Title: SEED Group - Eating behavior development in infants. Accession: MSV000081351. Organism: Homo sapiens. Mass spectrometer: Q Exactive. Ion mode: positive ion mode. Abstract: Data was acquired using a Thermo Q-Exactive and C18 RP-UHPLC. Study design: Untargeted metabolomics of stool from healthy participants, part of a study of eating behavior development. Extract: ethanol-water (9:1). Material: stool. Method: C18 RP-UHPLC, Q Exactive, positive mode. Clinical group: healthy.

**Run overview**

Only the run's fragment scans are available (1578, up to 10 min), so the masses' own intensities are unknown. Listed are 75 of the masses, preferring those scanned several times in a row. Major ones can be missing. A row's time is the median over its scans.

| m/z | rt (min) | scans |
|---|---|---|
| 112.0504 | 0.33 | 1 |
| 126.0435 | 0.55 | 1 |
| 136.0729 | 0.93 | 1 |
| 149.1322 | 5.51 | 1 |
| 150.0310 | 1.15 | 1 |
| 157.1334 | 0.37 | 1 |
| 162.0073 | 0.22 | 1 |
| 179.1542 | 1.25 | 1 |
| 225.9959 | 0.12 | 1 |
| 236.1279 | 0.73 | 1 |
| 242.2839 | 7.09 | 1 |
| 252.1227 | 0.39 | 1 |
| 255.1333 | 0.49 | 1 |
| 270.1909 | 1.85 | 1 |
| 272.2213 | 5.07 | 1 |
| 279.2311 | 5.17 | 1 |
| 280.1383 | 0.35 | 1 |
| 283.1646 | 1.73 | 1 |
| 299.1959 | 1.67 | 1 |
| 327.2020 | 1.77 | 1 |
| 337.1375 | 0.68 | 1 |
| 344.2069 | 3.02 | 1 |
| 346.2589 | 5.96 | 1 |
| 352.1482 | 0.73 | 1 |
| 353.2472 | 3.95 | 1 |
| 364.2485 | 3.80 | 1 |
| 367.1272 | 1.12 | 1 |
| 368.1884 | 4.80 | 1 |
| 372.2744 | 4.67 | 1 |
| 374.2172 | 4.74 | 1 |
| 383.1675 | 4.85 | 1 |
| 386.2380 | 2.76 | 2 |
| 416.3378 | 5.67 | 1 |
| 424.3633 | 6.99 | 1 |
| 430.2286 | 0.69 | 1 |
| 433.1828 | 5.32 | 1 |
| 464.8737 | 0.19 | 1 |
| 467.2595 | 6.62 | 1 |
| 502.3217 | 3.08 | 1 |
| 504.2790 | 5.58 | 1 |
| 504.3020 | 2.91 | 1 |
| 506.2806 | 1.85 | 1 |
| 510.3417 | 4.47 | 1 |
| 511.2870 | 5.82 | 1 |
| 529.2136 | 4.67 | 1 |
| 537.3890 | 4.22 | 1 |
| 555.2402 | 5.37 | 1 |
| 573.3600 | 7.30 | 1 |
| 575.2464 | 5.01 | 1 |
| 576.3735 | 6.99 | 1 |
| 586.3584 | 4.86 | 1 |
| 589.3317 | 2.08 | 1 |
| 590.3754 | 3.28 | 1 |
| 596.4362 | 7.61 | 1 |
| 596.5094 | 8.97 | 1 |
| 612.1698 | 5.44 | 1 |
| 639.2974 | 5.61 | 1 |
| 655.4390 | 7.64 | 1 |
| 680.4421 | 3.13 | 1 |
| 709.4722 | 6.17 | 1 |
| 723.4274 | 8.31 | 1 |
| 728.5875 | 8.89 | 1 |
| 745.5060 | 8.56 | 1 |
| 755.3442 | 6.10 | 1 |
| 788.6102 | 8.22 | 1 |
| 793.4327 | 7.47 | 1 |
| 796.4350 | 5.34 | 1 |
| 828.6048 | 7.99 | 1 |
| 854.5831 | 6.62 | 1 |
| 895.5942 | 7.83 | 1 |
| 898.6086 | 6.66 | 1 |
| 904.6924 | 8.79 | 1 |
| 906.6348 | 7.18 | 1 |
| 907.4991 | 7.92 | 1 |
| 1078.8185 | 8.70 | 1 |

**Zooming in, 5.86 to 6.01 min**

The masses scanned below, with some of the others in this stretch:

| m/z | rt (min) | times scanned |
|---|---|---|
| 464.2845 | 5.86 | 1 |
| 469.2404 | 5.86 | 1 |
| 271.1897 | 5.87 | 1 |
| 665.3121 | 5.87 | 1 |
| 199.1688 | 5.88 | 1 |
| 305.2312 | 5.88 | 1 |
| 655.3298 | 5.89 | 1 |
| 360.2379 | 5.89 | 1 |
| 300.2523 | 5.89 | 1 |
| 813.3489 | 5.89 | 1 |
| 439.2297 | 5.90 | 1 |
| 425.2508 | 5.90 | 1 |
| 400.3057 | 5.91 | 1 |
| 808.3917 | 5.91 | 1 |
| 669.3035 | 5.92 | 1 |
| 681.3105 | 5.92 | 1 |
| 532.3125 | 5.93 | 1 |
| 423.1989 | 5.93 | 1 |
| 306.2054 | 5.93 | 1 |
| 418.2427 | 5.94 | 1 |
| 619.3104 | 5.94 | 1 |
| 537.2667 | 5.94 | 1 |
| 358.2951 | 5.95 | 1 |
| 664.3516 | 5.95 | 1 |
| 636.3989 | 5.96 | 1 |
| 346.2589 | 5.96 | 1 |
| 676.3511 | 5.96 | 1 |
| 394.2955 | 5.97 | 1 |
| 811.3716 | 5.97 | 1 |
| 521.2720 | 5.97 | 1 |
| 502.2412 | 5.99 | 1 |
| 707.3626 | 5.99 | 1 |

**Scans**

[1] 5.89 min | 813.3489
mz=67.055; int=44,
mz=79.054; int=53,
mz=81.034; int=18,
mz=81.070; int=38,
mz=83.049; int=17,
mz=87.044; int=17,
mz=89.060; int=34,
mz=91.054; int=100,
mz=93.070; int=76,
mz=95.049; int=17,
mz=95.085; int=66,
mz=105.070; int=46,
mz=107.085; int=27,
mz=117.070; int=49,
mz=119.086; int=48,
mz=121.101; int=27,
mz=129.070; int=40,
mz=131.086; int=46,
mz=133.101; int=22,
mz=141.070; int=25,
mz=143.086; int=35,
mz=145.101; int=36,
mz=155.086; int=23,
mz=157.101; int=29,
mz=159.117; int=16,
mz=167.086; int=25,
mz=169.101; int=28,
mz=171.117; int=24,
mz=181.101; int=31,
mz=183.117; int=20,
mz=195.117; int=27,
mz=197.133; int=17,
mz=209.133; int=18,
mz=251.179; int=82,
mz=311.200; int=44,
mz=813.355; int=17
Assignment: By mass alone: 171.117 C13H15+, 169.101 C13H13+, 159.117 C12H15+, 157.101 C12H13+, 155.086 C12H11+, 145.101 C11H13+, 143.086 C11H11+, 141.070 C11H9+, 131.086 C10H11+, 129.070 C10H9+, 121.101 C9H13+, 119.086 C9H11+, 117.070 C9H9+, 107.085 C8H11+, 105.070 C8H9+, 95.085 C7H11+, 95.049 C6H7O+, 93.070 C7H9+, 91.054 C7H7+, 89.060 C4H9O2+, 87.044 C4H7O2+, 83.049 C5H7O+, 81.070 C6H9+, 81.034 C5H5O+, 79.054 C6H7+, 67.055 C5H7+. Possible markers: 91.054 (benzyl or tropylium), 89.060 (polyethylene glycol unit).

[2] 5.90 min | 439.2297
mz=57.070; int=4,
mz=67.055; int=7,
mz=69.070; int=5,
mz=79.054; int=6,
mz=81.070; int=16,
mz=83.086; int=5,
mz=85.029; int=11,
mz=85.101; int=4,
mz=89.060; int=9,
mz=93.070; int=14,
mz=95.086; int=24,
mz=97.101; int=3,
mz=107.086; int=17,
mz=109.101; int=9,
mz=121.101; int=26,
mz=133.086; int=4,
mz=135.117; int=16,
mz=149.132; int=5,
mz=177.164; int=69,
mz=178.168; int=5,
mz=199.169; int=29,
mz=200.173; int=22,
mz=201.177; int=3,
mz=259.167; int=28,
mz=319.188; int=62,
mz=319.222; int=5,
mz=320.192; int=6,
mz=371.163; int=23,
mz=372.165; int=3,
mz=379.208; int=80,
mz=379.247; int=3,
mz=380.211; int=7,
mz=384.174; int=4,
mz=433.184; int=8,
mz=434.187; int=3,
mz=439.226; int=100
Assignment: Precursor loses C2H4O2 to 379.208, C6H12O6 to 259.167. By mass alone: 149.132 C11H17+, 135.117 C10H15+, 121.101 C9H13+, 109.101 C8H13+, 107.086 C8H11+, 95.086 C7H11+, 93.070 C7H9+, 89.060 C4H9O2+, 85.029 C4H5O2+, 83.086 C6H11+, 81.070 C6H9+, 79.054 C6H7+, 69.070 C5H9+, 67.055 C5H7+, 57.070 C4H9+. Candidate ion formulas, none certain: C21H36NaO8+, score 0.17.

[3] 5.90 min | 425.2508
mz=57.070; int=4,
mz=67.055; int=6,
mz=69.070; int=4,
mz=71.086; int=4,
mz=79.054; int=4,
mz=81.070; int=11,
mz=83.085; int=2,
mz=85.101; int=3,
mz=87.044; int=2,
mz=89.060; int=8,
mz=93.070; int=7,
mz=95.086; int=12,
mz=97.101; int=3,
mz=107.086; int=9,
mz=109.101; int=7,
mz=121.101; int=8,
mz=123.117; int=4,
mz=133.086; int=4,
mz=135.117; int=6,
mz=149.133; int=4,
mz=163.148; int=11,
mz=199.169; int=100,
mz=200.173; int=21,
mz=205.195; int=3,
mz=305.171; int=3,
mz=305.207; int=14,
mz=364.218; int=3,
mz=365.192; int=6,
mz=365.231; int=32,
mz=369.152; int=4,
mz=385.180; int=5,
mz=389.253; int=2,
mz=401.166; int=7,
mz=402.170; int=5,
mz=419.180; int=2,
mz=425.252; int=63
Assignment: Ion C21H38NaO7+, likely [M+Na]+ of C21H38O7; structure open. This scan alone may not settle the call. (p = 0.84).
Peaks: 425.252: C21H38NaO7+ precursor; 365.231: C19H34NaO5+ (loss of C2H4O2); 365.192: C18H30NaO6+ (loss of C3H8O); 305.207: C17H30NaO3+; 199.169: C12H23O2+; 163.148: C12H19+; 149.133: C11H17+; 135.117: C10H15+; 123.117: C9H15+; 121.101: C9H13+; 109.101: C8H13+; 107.086: C8H11+; 95.086: C7H11+; 93.070: C7H9+; 89.060: C4H9O2+; 81.070: C6H9+; 79.054: C6H7+; 71.086: C5H11+; 67.055: C5H7+

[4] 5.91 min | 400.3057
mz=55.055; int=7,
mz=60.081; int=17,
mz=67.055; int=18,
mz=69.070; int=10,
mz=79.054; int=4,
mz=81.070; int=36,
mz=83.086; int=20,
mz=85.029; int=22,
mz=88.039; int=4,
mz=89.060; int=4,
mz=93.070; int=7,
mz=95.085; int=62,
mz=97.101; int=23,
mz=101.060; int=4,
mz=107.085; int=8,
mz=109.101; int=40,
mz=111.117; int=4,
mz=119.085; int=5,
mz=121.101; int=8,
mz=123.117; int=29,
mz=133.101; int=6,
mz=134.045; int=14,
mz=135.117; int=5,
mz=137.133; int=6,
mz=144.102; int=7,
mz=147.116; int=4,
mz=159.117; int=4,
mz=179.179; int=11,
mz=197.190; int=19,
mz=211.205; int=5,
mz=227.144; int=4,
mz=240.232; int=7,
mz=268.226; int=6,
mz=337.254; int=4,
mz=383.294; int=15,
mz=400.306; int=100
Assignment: Ion C22H42NO5+, likely [M+H]+ of C22H41NO5; structure open. (p = 0.71).
Peaks: 400.306: C22H42NO5+ precursor; 268.226: C16H30NO2+; 240.232: C15H30NO+; 211.205: C14H27O+; 197.190: C13H25O+; 179.179: C13H23+; 159.117: C12H15+; 147.116: C11H15+; 144.102: C7H14NO2+; 137.133: C10H17+; 135.117: C10H15+; 134.045: C4H8NO4+; 123.117: C9H15+; 121.101: C9H13+; 119.085: C9H11+; 111.117: C8H15+; 109.101: C8H13+; 107.085: C8H11+; 101.060: C5H9O2+; 97.101: C7H13+; 95.085: C7H11+; 93.070: C7H9+; 88.039: C3H6NO2+; 85.029: C4H5O2+; 83.086: C6H11+; 81.070: C6H9+; 79.054: C6H7+; 69.070: C5H9+; 67.055: C5H7+; 60.081: C3H10N+; 55.055: C4H7+

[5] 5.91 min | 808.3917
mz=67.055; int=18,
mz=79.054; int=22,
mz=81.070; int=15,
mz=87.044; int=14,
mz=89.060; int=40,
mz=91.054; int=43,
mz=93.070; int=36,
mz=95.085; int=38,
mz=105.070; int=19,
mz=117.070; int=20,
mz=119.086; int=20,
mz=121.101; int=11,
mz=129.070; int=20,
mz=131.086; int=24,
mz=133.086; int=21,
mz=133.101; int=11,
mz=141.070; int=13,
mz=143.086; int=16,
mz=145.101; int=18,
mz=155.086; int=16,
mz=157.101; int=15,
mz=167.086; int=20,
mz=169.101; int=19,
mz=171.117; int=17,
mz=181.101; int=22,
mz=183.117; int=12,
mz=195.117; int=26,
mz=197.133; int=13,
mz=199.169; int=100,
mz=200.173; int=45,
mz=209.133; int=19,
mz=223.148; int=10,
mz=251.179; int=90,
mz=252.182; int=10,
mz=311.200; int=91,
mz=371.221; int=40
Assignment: By mass alone: 171.117 C13H15+, 169.101 C13H13+, 157.101 C12H13+, 155.086 C12H11+, 145.101 C11H13+, 143.086 C11H11+, 141.070 C11H9+, 131.086 C10H11+, 129.070 C10H9+, 121.101 C9H13+, 119.086 C9H11+, 117.070 C9H9+, 105.070 C8H9+, 95.085 C7H11+, 93.070 C7H9+, 91.054 C7H7+, 89.060 C4H9O2+, 87.044 C4H7O2+, 81.070 C6H9+, 79.054 C6H7+, 67.055 C5H7+. Possible markers: 91.054 (benzyl or tropylium), 89.060 (polyethylene glycol unit).

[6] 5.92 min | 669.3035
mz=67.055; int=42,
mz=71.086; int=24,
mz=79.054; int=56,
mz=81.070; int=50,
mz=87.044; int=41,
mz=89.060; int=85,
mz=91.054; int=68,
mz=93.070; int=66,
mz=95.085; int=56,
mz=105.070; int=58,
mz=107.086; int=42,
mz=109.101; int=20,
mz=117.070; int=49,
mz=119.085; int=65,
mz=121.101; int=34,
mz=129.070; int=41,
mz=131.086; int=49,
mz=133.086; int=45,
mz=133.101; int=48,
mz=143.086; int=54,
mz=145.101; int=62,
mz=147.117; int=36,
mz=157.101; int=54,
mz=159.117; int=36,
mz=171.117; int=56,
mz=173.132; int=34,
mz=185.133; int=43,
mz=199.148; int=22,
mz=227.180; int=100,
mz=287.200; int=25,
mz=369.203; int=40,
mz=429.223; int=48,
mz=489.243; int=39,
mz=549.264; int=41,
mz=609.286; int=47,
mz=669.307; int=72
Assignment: Precursor loses C6H12O6 to 489.243. By mass alone: 173.132 C13H17+, 171.117 C13H15+, 159.117 C12H15+, 157.101 C12H13+, 147.117 C11H15+, 145.101 C11H13+, 143.086 C11H11+, 131.086 C10H11+, 129.070 C10H9+, 121.101 C9H13+, 119.085 C9H11+, 117.070 C9H9+, 109.101 C8H13+, 107.086 C8H11+, 105.070 C8H9+, 95.085 C7H11+, 93.070 C7H9+, 91.054 C7H7+, 89.060 C4H9O2+, 87.044 C4H7O2+, 81.070 C6H9+, 79.054 C6H7+, 71.086 C5H11+, 67.055 C5H7+. Possible markers: 91.054 (benzyl or tropylium), 89.060 (polyethylene glycol unit). Candidate ion formulas, none certain: C40H45O9+, score 0.16.

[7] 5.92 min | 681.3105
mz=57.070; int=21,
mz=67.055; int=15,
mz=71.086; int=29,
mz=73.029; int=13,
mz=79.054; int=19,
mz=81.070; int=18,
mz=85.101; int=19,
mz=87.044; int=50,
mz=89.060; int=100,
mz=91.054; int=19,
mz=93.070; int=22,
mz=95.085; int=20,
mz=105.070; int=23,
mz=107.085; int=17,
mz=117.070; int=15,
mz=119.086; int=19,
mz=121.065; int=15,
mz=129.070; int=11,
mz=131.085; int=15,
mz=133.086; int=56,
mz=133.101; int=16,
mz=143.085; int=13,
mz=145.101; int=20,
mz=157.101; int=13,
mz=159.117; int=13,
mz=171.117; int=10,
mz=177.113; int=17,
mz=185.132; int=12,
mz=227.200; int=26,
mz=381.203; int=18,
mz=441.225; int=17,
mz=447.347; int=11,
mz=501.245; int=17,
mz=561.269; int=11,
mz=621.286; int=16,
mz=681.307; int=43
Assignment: By mass alone: 171.117 C13H15+, 159.117 C12H15+, 157.101 C12H13+, 145.101 C11H13+, 143.085 C11H11+, 131.085 C10H11+, 129.070 C10H9+, 121.065 C8H9O+, 119.086 C9H11+, 117.070 C9H9+, 107.085 C8H11+, 105.070 C8H9+, 95.085 C7H11+, 93.070 C7H9+, 91.054 C7H7+, 89.060 C4H9O2+, 87.044 C4H7O2+, 85.101 C6H13+, 81.070 C6H9+, 79.054 C6H7+, 73.029 C3H5O2+, 71.086 C5H11+, 67.055 C5H7+, 57.070 C4H9+. Possible markers: 91.054 (benzyl or tropylium), 89.060 (polyethylene glycol unit).

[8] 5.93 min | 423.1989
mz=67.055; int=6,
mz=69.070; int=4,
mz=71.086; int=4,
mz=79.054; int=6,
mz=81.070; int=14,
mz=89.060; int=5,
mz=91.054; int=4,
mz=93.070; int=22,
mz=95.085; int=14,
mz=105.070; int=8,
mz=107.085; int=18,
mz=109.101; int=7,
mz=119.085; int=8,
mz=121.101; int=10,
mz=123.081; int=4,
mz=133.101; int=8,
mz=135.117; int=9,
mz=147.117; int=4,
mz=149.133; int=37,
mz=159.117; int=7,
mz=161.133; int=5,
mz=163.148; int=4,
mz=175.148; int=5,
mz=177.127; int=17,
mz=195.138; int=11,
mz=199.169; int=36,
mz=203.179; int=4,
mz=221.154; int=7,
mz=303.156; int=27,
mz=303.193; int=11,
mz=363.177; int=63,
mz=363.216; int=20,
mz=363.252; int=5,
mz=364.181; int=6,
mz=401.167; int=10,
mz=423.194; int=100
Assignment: Precursor loses C2H4O2 to 363.177. By mass alone: 163.148 C12H19+, 161.133 C12H17+, 159.117 C12H15+, 149.133 C11H17+, 147.117 C11H15+, 135.117 C10H15+, 123.081 C8H11O+, 121.101 C9H13+, 119.085 C9H11+, 109.101 C8H13+, 107.085 C8H11+, 105.070 C8H9+, 95.085 C7H11+, 93.070 C7H9+, 91.054 C7H7+, 89.060 C4H9O2+, 81.070 C6H9+, 79.054 C6H7+, 71.086 C5H11+, 69.070 C5H9+, 67.055 C5H7+. Candidate ion formulas, none certain: C20H32NaO8+, score 0.19.

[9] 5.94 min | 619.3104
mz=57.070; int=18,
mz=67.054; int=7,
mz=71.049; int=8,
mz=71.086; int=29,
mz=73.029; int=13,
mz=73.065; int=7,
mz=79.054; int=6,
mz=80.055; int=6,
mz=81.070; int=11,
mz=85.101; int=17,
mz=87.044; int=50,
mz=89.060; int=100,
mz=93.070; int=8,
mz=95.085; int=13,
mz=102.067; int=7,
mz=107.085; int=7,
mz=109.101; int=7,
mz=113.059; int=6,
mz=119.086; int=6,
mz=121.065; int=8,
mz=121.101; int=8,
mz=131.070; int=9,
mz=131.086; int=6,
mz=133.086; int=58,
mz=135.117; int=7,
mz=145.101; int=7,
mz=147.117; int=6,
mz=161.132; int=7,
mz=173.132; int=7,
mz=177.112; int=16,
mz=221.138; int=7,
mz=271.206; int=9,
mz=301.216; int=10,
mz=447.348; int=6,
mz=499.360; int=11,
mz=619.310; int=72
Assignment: Candidate ion formulas, none certain: C33H47O11+, score 0.74. Top candidate: [M+H]+ of C33H46O11. Assuming C33H47O11+: peaks explained: 301.216 C20H29O2+, 271.206 C19H27O+, 221.138 C10H21O5+, 177.112 C8H17O4+, 173.132 C13H17+, 161.132 C12H17+, 147.117 C11H15+, 145.101 C11H13+, 135.117 C10H15+, 131.086 C10H11+, 131.070 C6H11O3+, 121.101 C9H13+, 121.065 C8H9O+, 119.086 C9H11+, 113.059 C6H9O2+, 109.101 C8H13+, 107.085 C8H11+, 95.085 C7H11+, 93.070 C7H9+, 89.060 C4H9O2+, 87.044 C4H7O2+, 85.101 C6H13+, 81.070 C6H9+, 79.054 C6H7+, 73.065 C4H9O+, 73.029 C3H5O2+, 71.086 C5H11+, 71.049 C4H7O+, 67.054 C5H7+, 57.070 C4H9+.

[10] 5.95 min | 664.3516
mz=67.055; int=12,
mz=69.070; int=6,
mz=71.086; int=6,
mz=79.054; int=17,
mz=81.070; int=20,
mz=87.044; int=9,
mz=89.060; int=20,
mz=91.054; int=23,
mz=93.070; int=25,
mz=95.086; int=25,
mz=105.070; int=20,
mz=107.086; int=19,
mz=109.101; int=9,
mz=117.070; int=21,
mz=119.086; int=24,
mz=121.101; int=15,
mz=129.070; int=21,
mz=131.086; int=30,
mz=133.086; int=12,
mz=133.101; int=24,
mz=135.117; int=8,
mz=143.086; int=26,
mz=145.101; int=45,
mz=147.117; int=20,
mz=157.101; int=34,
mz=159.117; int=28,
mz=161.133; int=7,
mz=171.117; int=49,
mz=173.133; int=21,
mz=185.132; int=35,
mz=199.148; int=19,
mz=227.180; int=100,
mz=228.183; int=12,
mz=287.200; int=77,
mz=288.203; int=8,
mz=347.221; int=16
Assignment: By mass alone: 173.133 C13H17+, 171.117 C13H15+, 161.133 C12H17+, 159.117 C12H15+, 157.101 C12H13+, 147.117 C11H15+, 145.101 C11H13+, 143.086 C11H11+, 135.117 C10H15+, 131.086 C10H11+, 129.070 C10H9+, 121.101 C9H13+, 119.086 C9H11+, 117.070 C9H9+, 109.101 C8H13+, 107.086 C8H11+, 105.070 C8H9+, 95.086 C7H11+, 93.070 C7H9+, 91.054 C7H7+, 89.060 C4H9O2+, 87.044 C4H7O2+, 81.070 C6H9+, 79.054 C6H7+, 71.086 C5H11+, 69.070 C5H9+, 67.055 C5H7+. Possible markers: 91.054 (benzyl or tropylium), 89.060 (polyethylene glycol unit). Candidate ion formulas, none certain: C31H54NO14+, score 0.33.

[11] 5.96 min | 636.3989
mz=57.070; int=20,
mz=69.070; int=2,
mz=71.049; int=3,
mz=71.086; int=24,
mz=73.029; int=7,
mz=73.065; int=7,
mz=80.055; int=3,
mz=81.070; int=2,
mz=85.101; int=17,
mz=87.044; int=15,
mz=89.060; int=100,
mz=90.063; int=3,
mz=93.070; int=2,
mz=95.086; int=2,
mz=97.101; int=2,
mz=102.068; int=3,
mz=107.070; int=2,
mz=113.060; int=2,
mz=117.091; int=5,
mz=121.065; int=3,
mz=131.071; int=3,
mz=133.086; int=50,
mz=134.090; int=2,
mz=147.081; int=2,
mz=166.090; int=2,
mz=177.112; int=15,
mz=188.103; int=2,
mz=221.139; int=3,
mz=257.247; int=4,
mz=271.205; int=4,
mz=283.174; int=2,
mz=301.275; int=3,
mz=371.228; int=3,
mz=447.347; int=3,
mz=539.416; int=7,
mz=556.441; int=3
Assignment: Ion C28H62NO12S+, likely [M+NH4]+ of C28H58O12S; structure open. This scan alone may not settle the call. (p = 0.76).
Peaks: 539.416: C28H59O9+ (loss of H3NO3S); 271.205: C19H27O+; 177.112: C8H17O4+; 117.091: C6H13O2+; 89.060: C4H9O2+; 87.044: C4H7O2+; 85.101: C6H13+; 73.065: C4H9O+; 73.029: C3H5O2+; 71.086: C5H11+; 57.070: C4H9+
Structure candidates for C28H58O12S [M+NH4]+, most likely first: 0.36 CCCCCCCCCCCCOCCOCCOCCOCCOCCOCCOCCOCCOS(=O)(=O)O; 0.64 none of these

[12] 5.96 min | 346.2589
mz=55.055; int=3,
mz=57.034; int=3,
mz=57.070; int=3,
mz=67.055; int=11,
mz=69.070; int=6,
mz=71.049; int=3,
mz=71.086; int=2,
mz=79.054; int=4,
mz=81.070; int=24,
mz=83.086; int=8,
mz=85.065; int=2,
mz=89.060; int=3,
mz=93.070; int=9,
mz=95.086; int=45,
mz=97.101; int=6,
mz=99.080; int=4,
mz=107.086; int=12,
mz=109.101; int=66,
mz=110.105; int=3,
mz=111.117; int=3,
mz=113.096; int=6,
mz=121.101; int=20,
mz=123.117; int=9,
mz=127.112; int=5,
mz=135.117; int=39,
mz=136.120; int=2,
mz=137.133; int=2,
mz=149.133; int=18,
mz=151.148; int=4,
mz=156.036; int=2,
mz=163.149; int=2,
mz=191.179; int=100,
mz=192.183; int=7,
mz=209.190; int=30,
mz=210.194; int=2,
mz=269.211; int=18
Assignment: Ion C18H36NO5+, likely [M+NH4]+ of C18H32O5; structure open. (p = 0.96).
Peaks: 269.211: C16H29O3+ (loss of C2H7NO2); 209.190: C14H25O+; 149.133: C11H17+; 135.117: C10H15+; 127.112: C8H15O+; 123.117: C9H15+; 121.101: C9H13+; 113.096: C7H13O+; 109.101: C8H13+; 107.086: C8H11+; 97.101: C7H13+; 95.086: C7H11+; 93.070: C7H9+; 83.086: C6H11+; 81.070: C6H9+; 69.070: C5H9+; 67.055: C5H7+

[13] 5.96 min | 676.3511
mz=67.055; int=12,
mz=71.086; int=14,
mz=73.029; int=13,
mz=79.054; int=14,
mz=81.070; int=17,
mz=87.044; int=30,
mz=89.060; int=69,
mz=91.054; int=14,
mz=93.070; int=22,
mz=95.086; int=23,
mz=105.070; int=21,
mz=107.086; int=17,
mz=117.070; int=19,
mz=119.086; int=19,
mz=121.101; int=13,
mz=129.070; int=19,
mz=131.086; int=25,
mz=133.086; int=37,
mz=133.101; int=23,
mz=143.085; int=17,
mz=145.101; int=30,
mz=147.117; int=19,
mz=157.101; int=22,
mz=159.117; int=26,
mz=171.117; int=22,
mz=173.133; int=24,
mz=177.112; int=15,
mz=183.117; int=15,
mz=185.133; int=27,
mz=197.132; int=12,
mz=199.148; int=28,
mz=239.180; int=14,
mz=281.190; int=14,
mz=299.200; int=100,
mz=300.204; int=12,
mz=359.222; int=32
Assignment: By mass alone: 173.133 C13H17+, 171.117 C13H15+, 159.117 C12H15+, 157.101 C12H13+, 147.117 C11H15+, 145.101 C11H13+, 143.085 C11H11+, 131.086 C10H11+, 129.070 C10H9+, 121.101 C9H13+, 119.086 C9H11+, 117.070 C9H9+, 107.086 C8H11+, 105.070 C8H9+, 95.086 C7H11+, 93.070 C7H9+, 91.054 C7H7+, 89.060 C4H9O2+, 87.044 C4H7O2+, 81.070 C6H9+, 79.054 C6H7+, 73.029 C3H5O2+, 71.086 C5H11+, 67.055 C5H7+. Possible markers: 89.060 (polyethylene glycol unit). Candidate ion formulas, none certain: C32H54NO14+, score 0.30.

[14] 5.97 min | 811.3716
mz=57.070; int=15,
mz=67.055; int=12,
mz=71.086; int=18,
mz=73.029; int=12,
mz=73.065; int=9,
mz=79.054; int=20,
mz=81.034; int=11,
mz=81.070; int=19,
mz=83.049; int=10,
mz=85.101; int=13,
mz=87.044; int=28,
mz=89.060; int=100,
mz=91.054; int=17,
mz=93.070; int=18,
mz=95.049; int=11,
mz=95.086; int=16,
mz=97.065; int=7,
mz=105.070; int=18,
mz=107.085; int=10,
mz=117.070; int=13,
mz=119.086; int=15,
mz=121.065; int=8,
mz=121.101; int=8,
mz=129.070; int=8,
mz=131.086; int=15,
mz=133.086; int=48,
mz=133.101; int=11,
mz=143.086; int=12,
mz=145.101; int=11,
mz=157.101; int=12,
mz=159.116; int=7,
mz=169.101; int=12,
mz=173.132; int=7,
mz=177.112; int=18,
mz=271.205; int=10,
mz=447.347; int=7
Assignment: By mass alone: 173.132 C13H17+, 169.101 C13H13+, 159.116 C12H15+, 157.101 C12H13+, 145.101 C11H13+, 143.086 C11H11+, 131.086 C10H11+, 129.070 C10H9+, 121.101 C9H13+, 121.065 C8H9O+, 119.086 C9H11+, 117.070 C9H9+, 107.085 C8H11+, 105.070 C8H9+, 97.065 C6H9O+, 95.086 C7H11+, 95.049 C6H7O+, 93.070 C7H9+, 91.054 C7H7+, 89.060 C4H9O2+, 87.044 C4H7O2+, 85.101 C6H13+, 83.049 C5H7O+, 81.070 C6H9+, 81.034 C5H5O+, 79.054 C6H7+, 73.065 C4H9O+, 73.029 C3H5O2+, 71.086 C5H11+, 67.055 C5H7+, 57.070 C4H9+. Possible markers: 91.054 (benzyl or tropylium), 89.060 (polyethylene glycol unit).

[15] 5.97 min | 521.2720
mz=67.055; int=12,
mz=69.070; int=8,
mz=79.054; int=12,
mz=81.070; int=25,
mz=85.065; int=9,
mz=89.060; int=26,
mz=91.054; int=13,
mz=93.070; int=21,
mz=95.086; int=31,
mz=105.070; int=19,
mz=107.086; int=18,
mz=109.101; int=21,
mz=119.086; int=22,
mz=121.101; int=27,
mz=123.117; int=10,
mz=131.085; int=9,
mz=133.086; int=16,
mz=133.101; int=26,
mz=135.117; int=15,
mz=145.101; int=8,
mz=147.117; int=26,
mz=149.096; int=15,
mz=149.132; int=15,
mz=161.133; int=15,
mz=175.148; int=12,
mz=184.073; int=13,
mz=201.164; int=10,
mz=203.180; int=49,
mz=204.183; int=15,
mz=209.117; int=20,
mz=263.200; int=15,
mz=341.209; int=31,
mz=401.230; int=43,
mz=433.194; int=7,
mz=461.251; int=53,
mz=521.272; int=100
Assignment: Tentative composition C26H42NaO9+. (p = 0.63).
Peaks: 521.272: C26H42NaO9+ precursor; 461.251: C24H38NaO7+ (loss of C2H4O2); 341.209: C20H30NaO3+; 263.200: C17H27O2+; 209.117: C12H17O3+; 203.180: C15H23+; 201.164: C15H21+; 175.148: C13H19+; 161.133: C12H17+; 149.132: C11H17+; 149.096: C10H13O+; 147.117: C11H15+; 145.101: C11H13+; 135.117: C10H15+; 131.085: C10H11+; 123.117: C9H15+; 121.101: C9H13+; 119.086: C9H11+; 109.101: C8H13+; 107.086: C8H11+; 105.070: C8H9+; 95.086: C7H11+; 93.070: C7H9+; 91.054: C7H7+; 89.060: C4H9O2+; 85.065: C5H9O+; 81.070: C6H9+; 79.054: C6H7+; 69.070: C5H9+; 67.055: C5H7+

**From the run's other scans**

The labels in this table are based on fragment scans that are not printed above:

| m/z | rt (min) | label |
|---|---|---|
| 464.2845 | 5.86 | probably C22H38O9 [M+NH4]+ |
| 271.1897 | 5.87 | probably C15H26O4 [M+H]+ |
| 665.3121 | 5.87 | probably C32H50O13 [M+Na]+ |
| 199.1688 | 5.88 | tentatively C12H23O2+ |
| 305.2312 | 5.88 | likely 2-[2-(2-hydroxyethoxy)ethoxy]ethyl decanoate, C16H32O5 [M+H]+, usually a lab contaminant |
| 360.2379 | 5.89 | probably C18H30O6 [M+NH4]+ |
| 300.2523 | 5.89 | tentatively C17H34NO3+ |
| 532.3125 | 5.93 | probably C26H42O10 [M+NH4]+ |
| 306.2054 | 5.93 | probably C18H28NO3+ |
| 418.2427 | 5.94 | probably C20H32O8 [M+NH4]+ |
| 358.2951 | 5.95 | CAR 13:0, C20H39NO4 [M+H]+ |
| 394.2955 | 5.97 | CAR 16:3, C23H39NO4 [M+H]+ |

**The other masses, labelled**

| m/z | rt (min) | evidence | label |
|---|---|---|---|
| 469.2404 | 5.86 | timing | probably [M+Na]+ of the molecule that gives 464.2845 (C22H38O9) |
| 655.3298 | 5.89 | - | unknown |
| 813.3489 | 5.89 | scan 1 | unknown |
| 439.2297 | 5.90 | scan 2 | unknown |
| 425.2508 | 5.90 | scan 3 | probably C21H38O7 [M+Na]+ |
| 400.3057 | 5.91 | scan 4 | probably C22H41NO5 [M+H]+ |
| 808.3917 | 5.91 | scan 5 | unknown |
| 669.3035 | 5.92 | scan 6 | unknown |
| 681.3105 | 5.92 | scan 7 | unknown |
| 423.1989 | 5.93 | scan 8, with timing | probably [M+Na]+ of the molecule that gives 418.2427 (C20H32O8) |
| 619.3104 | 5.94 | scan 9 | unknown |
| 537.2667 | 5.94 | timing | probably [M+Na]+ of the molecule that gives 532.3125 (C26H42O10) |
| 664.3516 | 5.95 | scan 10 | unknown |
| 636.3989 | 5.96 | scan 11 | probably C28H58O12S [M+NH4]+ |
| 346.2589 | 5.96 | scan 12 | probably C18H32O5 [M+NH4]+ |
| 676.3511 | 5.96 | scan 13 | unknown |
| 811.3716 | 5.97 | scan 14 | unknown |
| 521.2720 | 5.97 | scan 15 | tentatively C26H42NaO9+ |
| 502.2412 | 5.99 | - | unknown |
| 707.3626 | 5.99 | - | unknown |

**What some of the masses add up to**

- At 5.86 min, 2 masses probably come from one molecule, C22H38O9: 464.2845 [M+NH4]+ and 469.2404 [M+Na]+.
- At 5.93 min, 2 masses probably come from one molecule, C26H42O10: 532.3125 [M+NH4]+ and 537.2667 [M+Na]+.
- At 5.94 min, 2 masses probably come from one molecule, C20H32O8: 418.2427 [M+NH4]+ and 423.1989 [M+Na]+.